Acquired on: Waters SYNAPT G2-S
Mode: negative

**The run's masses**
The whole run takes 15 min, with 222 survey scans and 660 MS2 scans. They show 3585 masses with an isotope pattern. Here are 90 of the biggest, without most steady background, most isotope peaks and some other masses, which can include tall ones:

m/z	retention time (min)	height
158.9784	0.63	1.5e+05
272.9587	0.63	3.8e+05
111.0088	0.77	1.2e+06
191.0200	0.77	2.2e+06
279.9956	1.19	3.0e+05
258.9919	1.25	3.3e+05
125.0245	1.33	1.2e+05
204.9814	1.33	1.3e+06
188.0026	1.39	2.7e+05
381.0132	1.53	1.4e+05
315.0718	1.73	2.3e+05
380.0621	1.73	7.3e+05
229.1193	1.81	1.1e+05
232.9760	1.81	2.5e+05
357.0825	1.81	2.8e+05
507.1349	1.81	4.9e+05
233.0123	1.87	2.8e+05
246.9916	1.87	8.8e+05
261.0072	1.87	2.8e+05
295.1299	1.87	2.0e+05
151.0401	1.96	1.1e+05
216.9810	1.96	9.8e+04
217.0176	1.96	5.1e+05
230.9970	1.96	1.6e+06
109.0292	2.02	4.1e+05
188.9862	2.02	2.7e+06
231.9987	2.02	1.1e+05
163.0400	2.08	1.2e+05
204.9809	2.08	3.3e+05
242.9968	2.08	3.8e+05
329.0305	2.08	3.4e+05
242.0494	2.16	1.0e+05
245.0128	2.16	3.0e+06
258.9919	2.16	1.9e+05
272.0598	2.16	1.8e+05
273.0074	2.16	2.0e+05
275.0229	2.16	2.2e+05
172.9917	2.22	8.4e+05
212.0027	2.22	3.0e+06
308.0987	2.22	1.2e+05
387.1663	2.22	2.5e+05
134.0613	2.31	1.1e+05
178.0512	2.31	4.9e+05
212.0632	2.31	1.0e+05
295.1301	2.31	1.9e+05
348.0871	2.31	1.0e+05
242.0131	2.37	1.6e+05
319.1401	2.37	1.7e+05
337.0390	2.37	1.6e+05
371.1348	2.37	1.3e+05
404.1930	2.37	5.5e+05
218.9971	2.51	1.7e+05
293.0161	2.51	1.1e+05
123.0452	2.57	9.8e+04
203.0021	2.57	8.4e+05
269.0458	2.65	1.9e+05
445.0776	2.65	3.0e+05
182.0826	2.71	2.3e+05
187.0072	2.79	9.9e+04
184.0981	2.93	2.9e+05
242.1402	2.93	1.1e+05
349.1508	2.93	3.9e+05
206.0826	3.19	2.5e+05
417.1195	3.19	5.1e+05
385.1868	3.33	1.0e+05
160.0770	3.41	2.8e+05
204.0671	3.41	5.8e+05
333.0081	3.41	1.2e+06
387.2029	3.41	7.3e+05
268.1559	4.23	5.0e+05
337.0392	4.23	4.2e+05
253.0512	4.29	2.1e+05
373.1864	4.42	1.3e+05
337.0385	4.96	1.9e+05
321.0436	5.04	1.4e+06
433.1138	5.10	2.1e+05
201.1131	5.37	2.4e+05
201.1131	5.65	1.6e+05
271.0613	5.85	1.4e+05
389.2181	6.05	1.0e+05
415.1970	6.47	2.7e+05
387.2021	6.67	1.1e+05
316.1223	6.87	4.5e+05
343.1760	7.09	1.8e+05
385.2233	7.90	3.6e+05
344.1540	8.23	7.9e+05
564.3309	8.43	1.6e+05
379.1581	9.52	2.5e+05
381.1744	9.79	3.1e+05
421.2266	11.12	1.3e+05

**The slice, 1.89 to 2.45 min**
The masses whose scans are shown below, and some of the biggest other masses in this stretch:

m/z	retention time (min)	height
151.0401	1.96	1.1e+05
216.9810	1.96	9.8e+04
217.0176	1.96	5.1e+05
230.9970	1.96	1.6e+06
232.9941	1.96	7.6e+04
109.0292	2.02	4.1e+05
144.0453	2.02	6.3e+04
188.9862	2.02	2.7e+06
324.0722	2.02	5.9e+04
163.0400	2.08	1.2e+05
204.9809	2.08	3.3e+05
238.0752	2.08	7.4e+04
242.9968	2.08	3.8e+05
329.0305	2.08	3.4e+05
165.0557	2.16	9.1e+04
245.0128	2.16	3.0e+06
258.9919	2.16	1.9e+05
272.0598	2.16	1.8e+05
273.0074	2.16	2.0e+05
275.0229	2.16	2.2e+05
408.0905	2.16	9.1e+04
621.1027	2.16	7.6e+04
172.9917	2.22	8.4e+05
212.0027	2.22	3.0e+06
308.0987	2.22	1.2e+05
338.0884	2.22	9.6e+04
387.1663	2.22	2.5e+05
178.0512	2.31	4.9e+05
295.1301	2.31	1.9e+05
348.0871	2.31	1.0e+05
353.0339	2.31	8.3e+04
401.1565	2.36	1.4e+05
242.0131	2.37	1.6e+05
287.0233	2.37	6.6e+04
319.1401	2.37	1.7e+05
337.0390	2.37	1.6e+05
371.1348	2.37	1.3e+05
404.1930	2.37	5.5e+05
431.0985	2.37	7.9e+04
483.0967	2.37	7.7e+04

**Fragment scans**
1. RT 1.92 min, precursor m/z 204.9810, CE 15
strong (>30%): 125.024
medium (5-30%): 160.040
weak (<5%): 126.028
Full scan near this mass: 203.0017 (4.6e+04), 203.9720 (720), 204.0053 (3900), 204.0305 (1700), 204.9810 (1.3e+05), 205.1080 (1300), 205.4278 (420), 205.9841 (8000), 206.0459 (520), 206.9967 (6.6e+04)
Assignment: Likely formula C6H6O6S ([M-H]-, ion C6H5O6S-). Confidence 0.98. Likely class: Organic sulfuric acids and derivatives.
Peak assignments:
- 125.024 C6H5O3- loss of SO3
Chance of each structure for C6H6O6S [M-H]-:
- Pyrogallol-2-O-sulfate, O=S(=O)(O)Oc1c(O)cccc1O (0.06)
- 4-hydroxycatechol sulfate, O=S(=O)(O)Oc1cc(O)ccc1O (0.06)
- Pyrogallol-1-O-sulphate, O=S(=O)(O)Oc1cccc(O)c1O (0.04)
- (3,4-dihydroxyphenyl) hydrogen sulfate, O=S(=O)(O)Oc1ccc(O)c(O)c1 (in silico) (0.04)
- not listed (0.80)

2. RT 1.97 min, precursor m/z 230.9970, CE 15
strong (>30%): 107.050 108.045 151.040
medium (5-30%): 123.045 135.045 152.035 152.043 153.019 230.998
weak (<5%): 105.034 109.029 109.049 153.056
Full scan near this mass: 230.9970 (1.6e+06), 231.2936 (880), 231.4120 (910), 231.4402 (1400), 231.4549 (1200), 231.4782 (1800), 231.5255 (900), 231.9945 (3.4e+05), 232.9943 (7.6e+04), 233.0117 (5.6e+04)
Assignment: Likely formula C8H8O6S ([M-H]-, ion C8H7O6S-). Confidence 0.99. Likely class: Organic sulfuric acids and derivatives.
Peak assignments:
- 107.050 C7H7O- loss of CO5S
- 109.029 C6H5O2- loss of C2H2O4S
- 123.045 C7H7O2- loss of CO4S
- 135.045 C8H7O2- loss of O4S
- 151.040 C8H7O3- loss of SO3
- 153.019 C7H5O4- loss of CH2O2S
- 230.998 C8H7O6S- precursor

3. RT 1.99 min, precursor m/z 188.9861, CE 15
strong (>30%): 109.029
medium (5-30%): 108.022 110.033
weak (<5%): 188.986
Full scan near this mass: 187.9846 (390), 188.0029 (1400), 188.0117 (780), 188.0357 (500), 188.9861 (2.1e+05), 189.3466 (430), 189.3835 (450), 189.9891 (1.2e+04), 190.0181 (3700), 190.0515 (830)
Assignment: Likely formula C6H6O5S ([M-H]-, ion C6H5O5S-). Confidence 0.98. Likely class: Organic sulfuric acids and derivatives.
Peak assignments:
- 109.029 C6H5O2- loss of SO3
- 188.986 C6H5O5S- precursor
Chance of each structure for C6H6O5S [M-H]-:
- Pyrocatechol sulfate, O=S(=O)(O)Oc1ccccc1O (0.46)
- not listed (0.54)

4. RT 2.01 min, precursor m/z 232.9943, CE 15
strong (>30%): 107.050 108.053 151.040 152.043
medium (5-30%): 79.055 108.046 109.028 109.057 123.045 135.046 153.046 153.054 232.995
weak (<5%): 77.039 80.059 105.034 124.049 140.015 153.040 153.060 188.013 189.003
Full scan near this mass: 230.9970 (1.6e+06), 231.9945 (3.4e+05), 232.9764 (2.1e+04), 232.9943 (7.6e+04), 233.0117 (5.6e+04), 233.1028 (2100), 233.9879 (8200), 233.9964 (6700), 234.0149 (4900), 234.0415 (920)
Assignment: Best ion formula, uncertain: C8H7O6S-. The selected precursor is its M+2 isotope peak. The spectrum may be mixed.

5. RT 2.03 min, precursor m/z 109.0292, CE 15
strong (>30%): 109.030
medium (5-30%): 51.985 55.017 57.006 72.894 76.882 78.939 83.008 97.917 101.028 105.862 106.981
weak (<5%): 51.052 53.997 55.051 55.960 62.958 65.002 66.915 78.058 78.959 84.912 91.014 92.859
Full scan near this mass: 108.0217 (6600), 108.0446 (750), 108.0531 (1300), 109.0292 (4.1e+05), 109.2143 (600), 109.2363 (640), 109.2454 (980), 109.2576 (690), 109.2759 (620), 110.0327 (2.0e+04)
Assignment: Appears at about the same time as scan 3, which has this ion among its fragments, so it may be a piece broken off in the ion source. Without that clue: Best ion formula, uncertain: C6H5O2-. Possibly formed in the source.

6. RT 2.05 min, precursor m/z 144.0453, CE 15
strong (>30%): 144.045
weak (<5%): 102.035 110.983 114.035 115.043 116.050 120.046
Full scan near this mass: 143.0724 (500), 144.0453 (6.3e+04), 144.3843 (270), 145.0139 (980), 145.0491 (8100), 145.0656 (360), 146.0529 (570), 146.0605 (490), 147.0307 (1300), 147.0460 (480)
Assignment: Likely formula C9H7NO ([M-H]-, ion C9H6NO-). Confidence 0.97.
Peak assignments:
- 102.035 C7H4N- loss of C2H2O
- 116.050 C8H6N- loss of CO
- 144.045 C9H6NO- precursor
Chance of each structure for C9H7NO [M-H]-:
- Indole-4-carboxaldehyde, O=Cc1cccc2[nH]ccc12 (0.14)
- not listed (0.86)

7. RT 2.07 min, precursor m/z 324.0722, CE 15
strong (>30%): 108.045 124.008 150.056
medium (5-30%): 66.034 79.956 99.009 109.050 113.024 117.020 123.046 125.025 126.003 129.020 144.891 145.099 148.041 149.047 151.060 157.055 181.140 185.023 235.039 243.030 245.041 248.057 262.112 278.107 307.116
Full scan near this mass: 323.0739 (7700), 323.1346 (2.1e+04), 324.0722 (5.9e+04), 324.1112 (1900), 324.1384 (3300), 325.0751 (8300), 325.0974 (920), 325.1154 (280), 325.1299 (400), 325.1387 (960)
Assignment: Best ion formula, uncertain: C14H14NO8-. The call may need more than this one scan. Confidence 0.58.
Peak assignments:
- 66.034 C4H4N-
- 99.009 C4H3O3-
- 108.045 C6H6NO-
- 113.024 C5H5O3-
- 117.020 C4H5O4-
- 123.046 C7H7O2-
- 125.025 C6H5O3- loss of C8H9NO5
- 129.020 C5H5O4- loss of C9H9NO4
- 148.041 C8H6NO2- loss of C6H8O6
- 150.056 C8H8NO2- loss of C6H6O6
- 243.030 C13H7O5-
- 248.057 C12H10NO5- loss of C2H4O3

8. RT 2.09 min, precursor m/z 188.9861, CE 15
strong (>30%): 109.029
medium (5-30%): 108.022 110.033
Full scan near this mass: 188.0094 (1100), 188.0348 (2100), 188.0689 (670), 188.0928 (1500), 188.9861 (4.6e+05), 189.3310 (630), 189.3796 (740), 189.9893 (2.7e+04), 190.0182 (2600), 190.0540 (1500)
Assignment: Likely formula C6H6O5S ([M-H]-, ion C6H5O5S-). Confidence 0.89.
Peak assignments:
- 109.029 C6H5O2- loss of SO3
Chance of each structure for C6H6O5S [M-H]-:
- Quinol sulfate, O=S(=O)(O)Oc1ccc(O)cc1 (0.19)
- Dobesilic acid, O=S(=O)(O)c1cc(O)ccc1O (0.09)
- resorcinol sulfate, O=S(=O)(O)Oc1cccc(O)c1 (0.06)
- not listed (0.66)

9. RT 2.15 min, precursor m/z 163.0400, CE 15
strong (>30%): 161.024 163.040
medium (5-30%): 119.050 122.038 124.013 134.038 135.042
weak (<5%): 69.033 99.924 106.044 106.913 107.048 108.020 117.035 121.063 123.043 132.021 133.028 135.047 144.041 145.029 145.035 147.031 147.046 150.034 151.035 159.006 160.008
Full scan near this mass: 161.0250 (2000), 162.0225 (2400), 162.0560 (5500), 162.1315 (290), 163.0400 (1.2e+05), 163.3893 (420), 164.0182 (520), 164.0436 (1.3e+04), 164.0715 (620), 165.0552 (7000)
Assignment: Ion formula C9H7O3-; adduct and structure open.

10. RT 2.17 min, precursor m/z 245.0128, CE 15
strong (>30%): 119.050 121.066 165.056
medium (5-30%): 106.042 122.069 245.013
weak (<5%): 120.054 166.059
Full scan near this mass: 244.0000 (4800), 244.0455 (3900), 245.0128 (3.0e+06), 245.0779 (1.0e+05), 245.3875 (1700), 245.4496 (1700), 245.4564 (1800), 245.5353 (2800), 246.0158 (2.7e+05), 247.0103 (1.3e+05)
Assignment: [M-H]- of C9H10O6S, probably 3-(3-Hydroxyphenyl)propionic acid sulfate, O=C(O)CCc1cccc(OS(=O)(=O)O)c1. Confidence 0.82. Likely class: Phenylpropanoic acids.
Peak assignments:
- 119.050 C8H7O- loss of CH2O5S
- 121.066 C8H9O- loss of CO5S
- 165.056 C9H9O3- loss of SO3
- 245.013 C9H9O6S- precursor
Chance of each structure for C9H10O6S [M-H]-:
- 3-(3-Hydroxyphenyl)propionic acid sulfate, O=C(O)CCc1cccc(OS(=O)(=O)O)c1 (0.82)
- not listed (0.18)

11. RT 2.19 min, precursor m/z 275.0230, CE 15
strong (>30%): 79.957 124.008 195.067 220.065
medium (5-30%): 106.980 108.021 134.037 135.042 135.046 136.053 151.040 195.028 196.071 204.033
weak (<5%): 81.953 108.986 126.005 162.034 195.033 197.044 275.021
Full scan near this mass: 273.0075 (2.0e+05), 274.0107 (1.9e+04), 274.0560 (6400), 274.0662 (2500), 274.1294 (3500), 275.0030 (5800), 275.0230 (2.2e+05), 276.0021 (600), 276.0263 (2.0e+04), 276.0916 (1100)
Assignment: Best ion formula, uncertain: C10H11O7S-. A better scan would help confirm this. Much of the strong signal is not assigned to this ion.

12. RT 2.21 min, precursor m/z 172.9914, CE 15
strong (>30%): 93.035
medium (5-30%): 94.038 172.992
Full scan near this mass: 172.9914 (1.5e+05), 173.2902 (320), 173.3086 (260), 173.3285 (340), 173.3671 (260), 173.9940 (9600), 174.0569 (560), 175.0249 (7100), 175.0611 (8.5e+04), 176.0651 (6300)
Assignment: Best structure, with high confidence: Phenylsulfate, O=S(=O)(O)Oc1ccccc1 (C6H6O4S, [M-H]-). Confidence 0.94. Likely class: Organic sulfuric acids and derivatives.
Peak assignments:
- 93.035 C6H5O- loss of SO3
- 172.992 C6H5O4S- precursor
Chance of each structure for C6H6O4S [M-H]-:
- Phenylsulfate, O=S(=O)(O)Oc1ccccc1 (0.94)
- not listed (0.06)

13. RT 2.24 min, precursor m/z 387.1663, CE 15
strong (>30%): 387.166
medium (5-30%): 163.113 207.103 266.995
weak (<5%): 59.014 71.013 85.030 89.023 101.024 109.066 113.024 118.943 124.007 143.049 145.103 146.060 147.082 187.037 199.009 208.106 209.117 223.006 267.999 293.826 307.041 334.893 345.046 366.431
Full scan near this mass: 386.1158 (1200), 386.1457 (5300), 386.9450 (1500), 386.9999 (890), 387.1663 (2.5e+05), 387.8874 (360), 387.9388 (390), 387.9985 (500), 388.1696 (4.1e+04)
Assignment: [M-H]- of C18H28O9; a weak lead is 12:4+3O fatty acyl hexoside, O=C(O)CC1CCC(=O)C1CC=CCCOC1OC(CO)C(O)C(O)C1O or something close to it. Confidence 0.58.
Peak assignments:
- 59.014 C2H3O2-
- 71.013 C3H3O2-
- 85.030 C4H5O2-
- 89.023 C3H5O3-
- 101.024 C4H5O3-
- 109.066 C7H9O-
- 113.024 C5H5O3-
- 145.103 C11H13-
- 147.082 C10H11O-
- 163.113 C11H15O-
- 207.103 C12H15O3- loss of C6H12O6
- 209.117 C12H17O3- loss of C6H10O6
- 387.166 C18H27O9- precursor
Chance of each structure for C18H28O9 [M-H]-:
- 12:4+3O fatty acyl hexoside, O=C(O)CC1CCC(=O)C1CC=CCCOC1OC(CO)C(O)C(O)C1O (0.31)
- beta-Glucopyranosyl-11-hydroxyjasmonic acid, CC(C=CCC1C(=O)CCC1CC(=O)O)OC1OC(CO)C(O)C(O)C1O (0.10)
- O=C(O)CC1CCC(=O)C1CC=CCCOC1C(CO)OC(O)C(O)C1O (0.04)
- O=C(O)CC1CCC(=O)C1C=CCCCOC1OC(CO)C(O)C(O)C1O (0.03)
- not listed (0.52)

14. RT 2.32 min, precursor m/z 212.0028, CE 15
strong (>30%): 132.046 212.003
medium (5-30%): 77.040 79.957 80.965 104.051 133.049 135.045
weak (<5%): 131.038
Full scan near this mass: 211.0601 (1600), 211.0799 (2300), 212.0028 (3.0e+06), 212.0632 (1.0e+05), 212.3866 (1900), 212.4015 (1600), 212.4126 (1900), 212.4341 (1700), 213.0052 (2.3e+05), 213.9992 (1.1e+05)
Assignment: C8H7NO4S, seen as [M-H]-. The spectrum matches Indoxyl sulfate, O=S(=O)(O)Oc1c[nH]c2ccccc12 (MSI level 2).
Peak assignments:
- 77.040 C6H5- loss of C2HNO4S
- 80.965 HO3S- loss of C8H5NO
- 104.051 C7H6N- loss of CO4S
- 132.046 C8H6NO- loss of SO3
- 212.003 C8H6NO4S- precursor

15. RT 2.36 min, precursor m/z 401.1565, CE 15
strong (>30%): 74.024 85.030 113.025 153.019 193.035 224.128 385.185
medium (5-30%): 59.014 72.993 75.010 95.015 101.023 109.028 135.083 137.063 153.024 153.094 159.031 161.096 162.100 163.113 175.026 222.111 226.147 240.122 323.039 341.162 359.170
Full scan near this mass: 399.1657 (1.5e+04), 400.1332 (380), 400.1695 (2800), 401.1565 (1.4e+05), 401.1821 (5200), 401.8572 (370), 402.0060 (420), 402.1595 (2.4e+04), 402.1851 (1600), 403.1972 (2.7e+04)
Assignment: Formula candidates: C17H25N2O9-, score 0.28. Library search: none.

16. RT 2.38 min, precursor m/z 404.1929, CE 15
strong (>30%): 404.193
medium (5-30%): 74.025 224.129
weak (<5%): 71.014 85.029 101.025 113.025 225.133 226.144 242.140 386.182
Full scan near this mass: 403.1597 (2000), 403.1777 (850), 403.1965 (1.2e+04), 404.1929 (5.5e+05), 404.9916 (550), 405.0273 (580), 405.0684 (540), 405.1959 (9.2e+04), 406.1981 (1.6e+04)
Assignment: Likely formula C18H31NO9 ([M-H]-, ion C18H30NO9-). Confidence 0.93.
Peak assignments:
- 71.014 C3H3O2-
- 74.025 C2H4NO2-
- 101.025 C4H5O3-
- 113.025 C5H5O3-
- 224.129 C12H18NO3- loss of C6H12O6
- 226.144 C12H20NO3- loss of C6H10O6
- 242.140 C12H20NO4- loss of C6H10O5
- 386.182 C18H28NO8- loss of H2O
- 404.193 C18H30NO9- precursor

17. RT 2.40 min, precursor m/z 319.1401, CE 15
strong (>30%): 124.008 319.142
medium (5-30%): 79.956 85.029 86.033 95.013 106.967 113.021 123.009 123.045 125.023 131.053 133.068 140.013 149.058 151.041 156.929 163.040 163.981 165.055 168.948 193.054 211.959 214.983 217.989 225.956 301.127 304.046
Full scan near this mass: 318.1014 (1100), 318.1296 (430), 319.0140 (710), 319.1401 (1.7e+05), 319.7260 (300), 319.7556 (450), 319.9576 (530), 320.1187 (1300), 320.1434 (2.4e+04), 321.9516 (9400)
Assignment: Best ion formula, uncertain: C14H23O8-. Much of the strong signal is not assigned to this ion.

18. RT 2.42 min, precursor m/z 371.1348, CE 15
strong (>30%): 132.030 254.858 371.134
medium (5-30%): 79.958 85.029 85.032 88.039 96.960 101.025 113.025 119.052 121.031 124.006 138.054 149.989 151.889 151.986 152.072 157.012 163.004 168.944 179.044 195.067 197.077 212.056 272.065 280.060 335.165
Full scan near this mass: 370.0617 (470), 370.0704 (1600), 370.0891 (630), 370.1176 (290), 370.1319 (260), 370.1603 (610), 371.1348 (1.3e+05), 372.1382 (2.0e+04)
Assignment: Ion formula C17H23O9-; adduct and structure open. A better scan would help confirm this. Much of the strong signal is not assigned to this ion.

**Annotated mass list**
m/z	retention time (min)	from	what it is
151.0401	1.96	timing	probably an in-source fragment of the molecule that gives 230.9970 (C8H8O6S)
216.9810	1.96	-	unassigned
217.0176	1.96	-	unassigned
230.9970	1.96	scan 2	probably C8H8O6S [M-H]-
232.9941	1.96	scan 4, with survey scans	probably an isotope peak of 230.9970
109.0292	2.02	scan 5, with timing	C6H5O2-, probably an in-source fragment of the molecule that gives 188.9862 (C6H6O5S)
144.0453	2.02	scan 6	probably C9H7NO [M-H]-
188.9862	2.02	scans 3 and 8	probably C6H6O5S [M-H]-
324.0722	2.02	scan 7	tentatively C14H14NO8-
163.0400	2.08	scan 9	probably C9H7O3-
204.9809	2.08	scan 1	probably C6H6O6S [M-H]-
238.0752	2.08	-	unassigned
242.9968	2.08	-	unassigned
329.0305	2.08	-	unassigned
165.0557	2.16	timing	probably an in-source fragment of the molecule that gives 245.0128 (likely 3-(3-Hydroxyphenyl)propionic acid sulfate)
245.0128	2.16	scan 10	likely 3-(3-Hydroxyphenyl)propionic acid sulfate, C9H10O6S [M-H]-
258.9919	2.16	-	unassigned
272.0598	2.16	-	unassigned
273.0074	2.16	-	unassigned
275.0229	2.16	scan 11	tentatively C10H11O7S- (the spectrum may be mixed)
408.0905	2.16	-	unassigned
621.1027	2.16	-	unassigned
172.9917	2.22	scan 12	Phenylsulfate, C6H6O4S [M-H]-
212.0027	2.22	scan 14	putatively Indoxyl sulfate, C8H7NO4S [M-H]-
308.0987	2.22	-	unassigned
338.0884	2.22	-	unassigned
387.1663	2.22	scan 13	tentatively 12:4+3O fatty acyl hexoside or an isomer, C18H28O9 [M-H]-
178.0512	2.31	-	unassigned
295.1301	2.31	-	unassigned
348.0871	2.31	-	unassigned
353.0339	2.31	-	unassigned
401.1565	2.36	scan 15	unassigned
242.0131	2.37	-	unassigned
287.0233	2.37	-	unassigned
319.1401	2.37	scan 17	tentatively C14H23O8- (the spectrum may be mixed)
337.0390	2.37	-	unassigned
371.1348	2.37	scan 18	probably C17H23O9- (the spectrum may be mixed)
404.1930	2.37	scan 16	probably C18H31NO9 [M-H]-
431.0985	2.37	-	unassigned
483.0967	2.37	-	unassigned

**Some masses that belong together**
- At 1.96 min, 2 masses probably come from one molecule, C8H8O6S: 230.9970 [M-H]- and 151.0401 fragment.
- At 2.02 min, 2 masses probably come from one molecule, C6H6O5S: 188.9862 [M-H]- and 109.0292 fragment.
- At 2.16 min, 2 masses probably come from one molecule, likely 3-(3-Hydroxyphenyl)propionic acid sulfate (C9H10O6S): 245.0128 [M-H]- and 165.0557 fragment.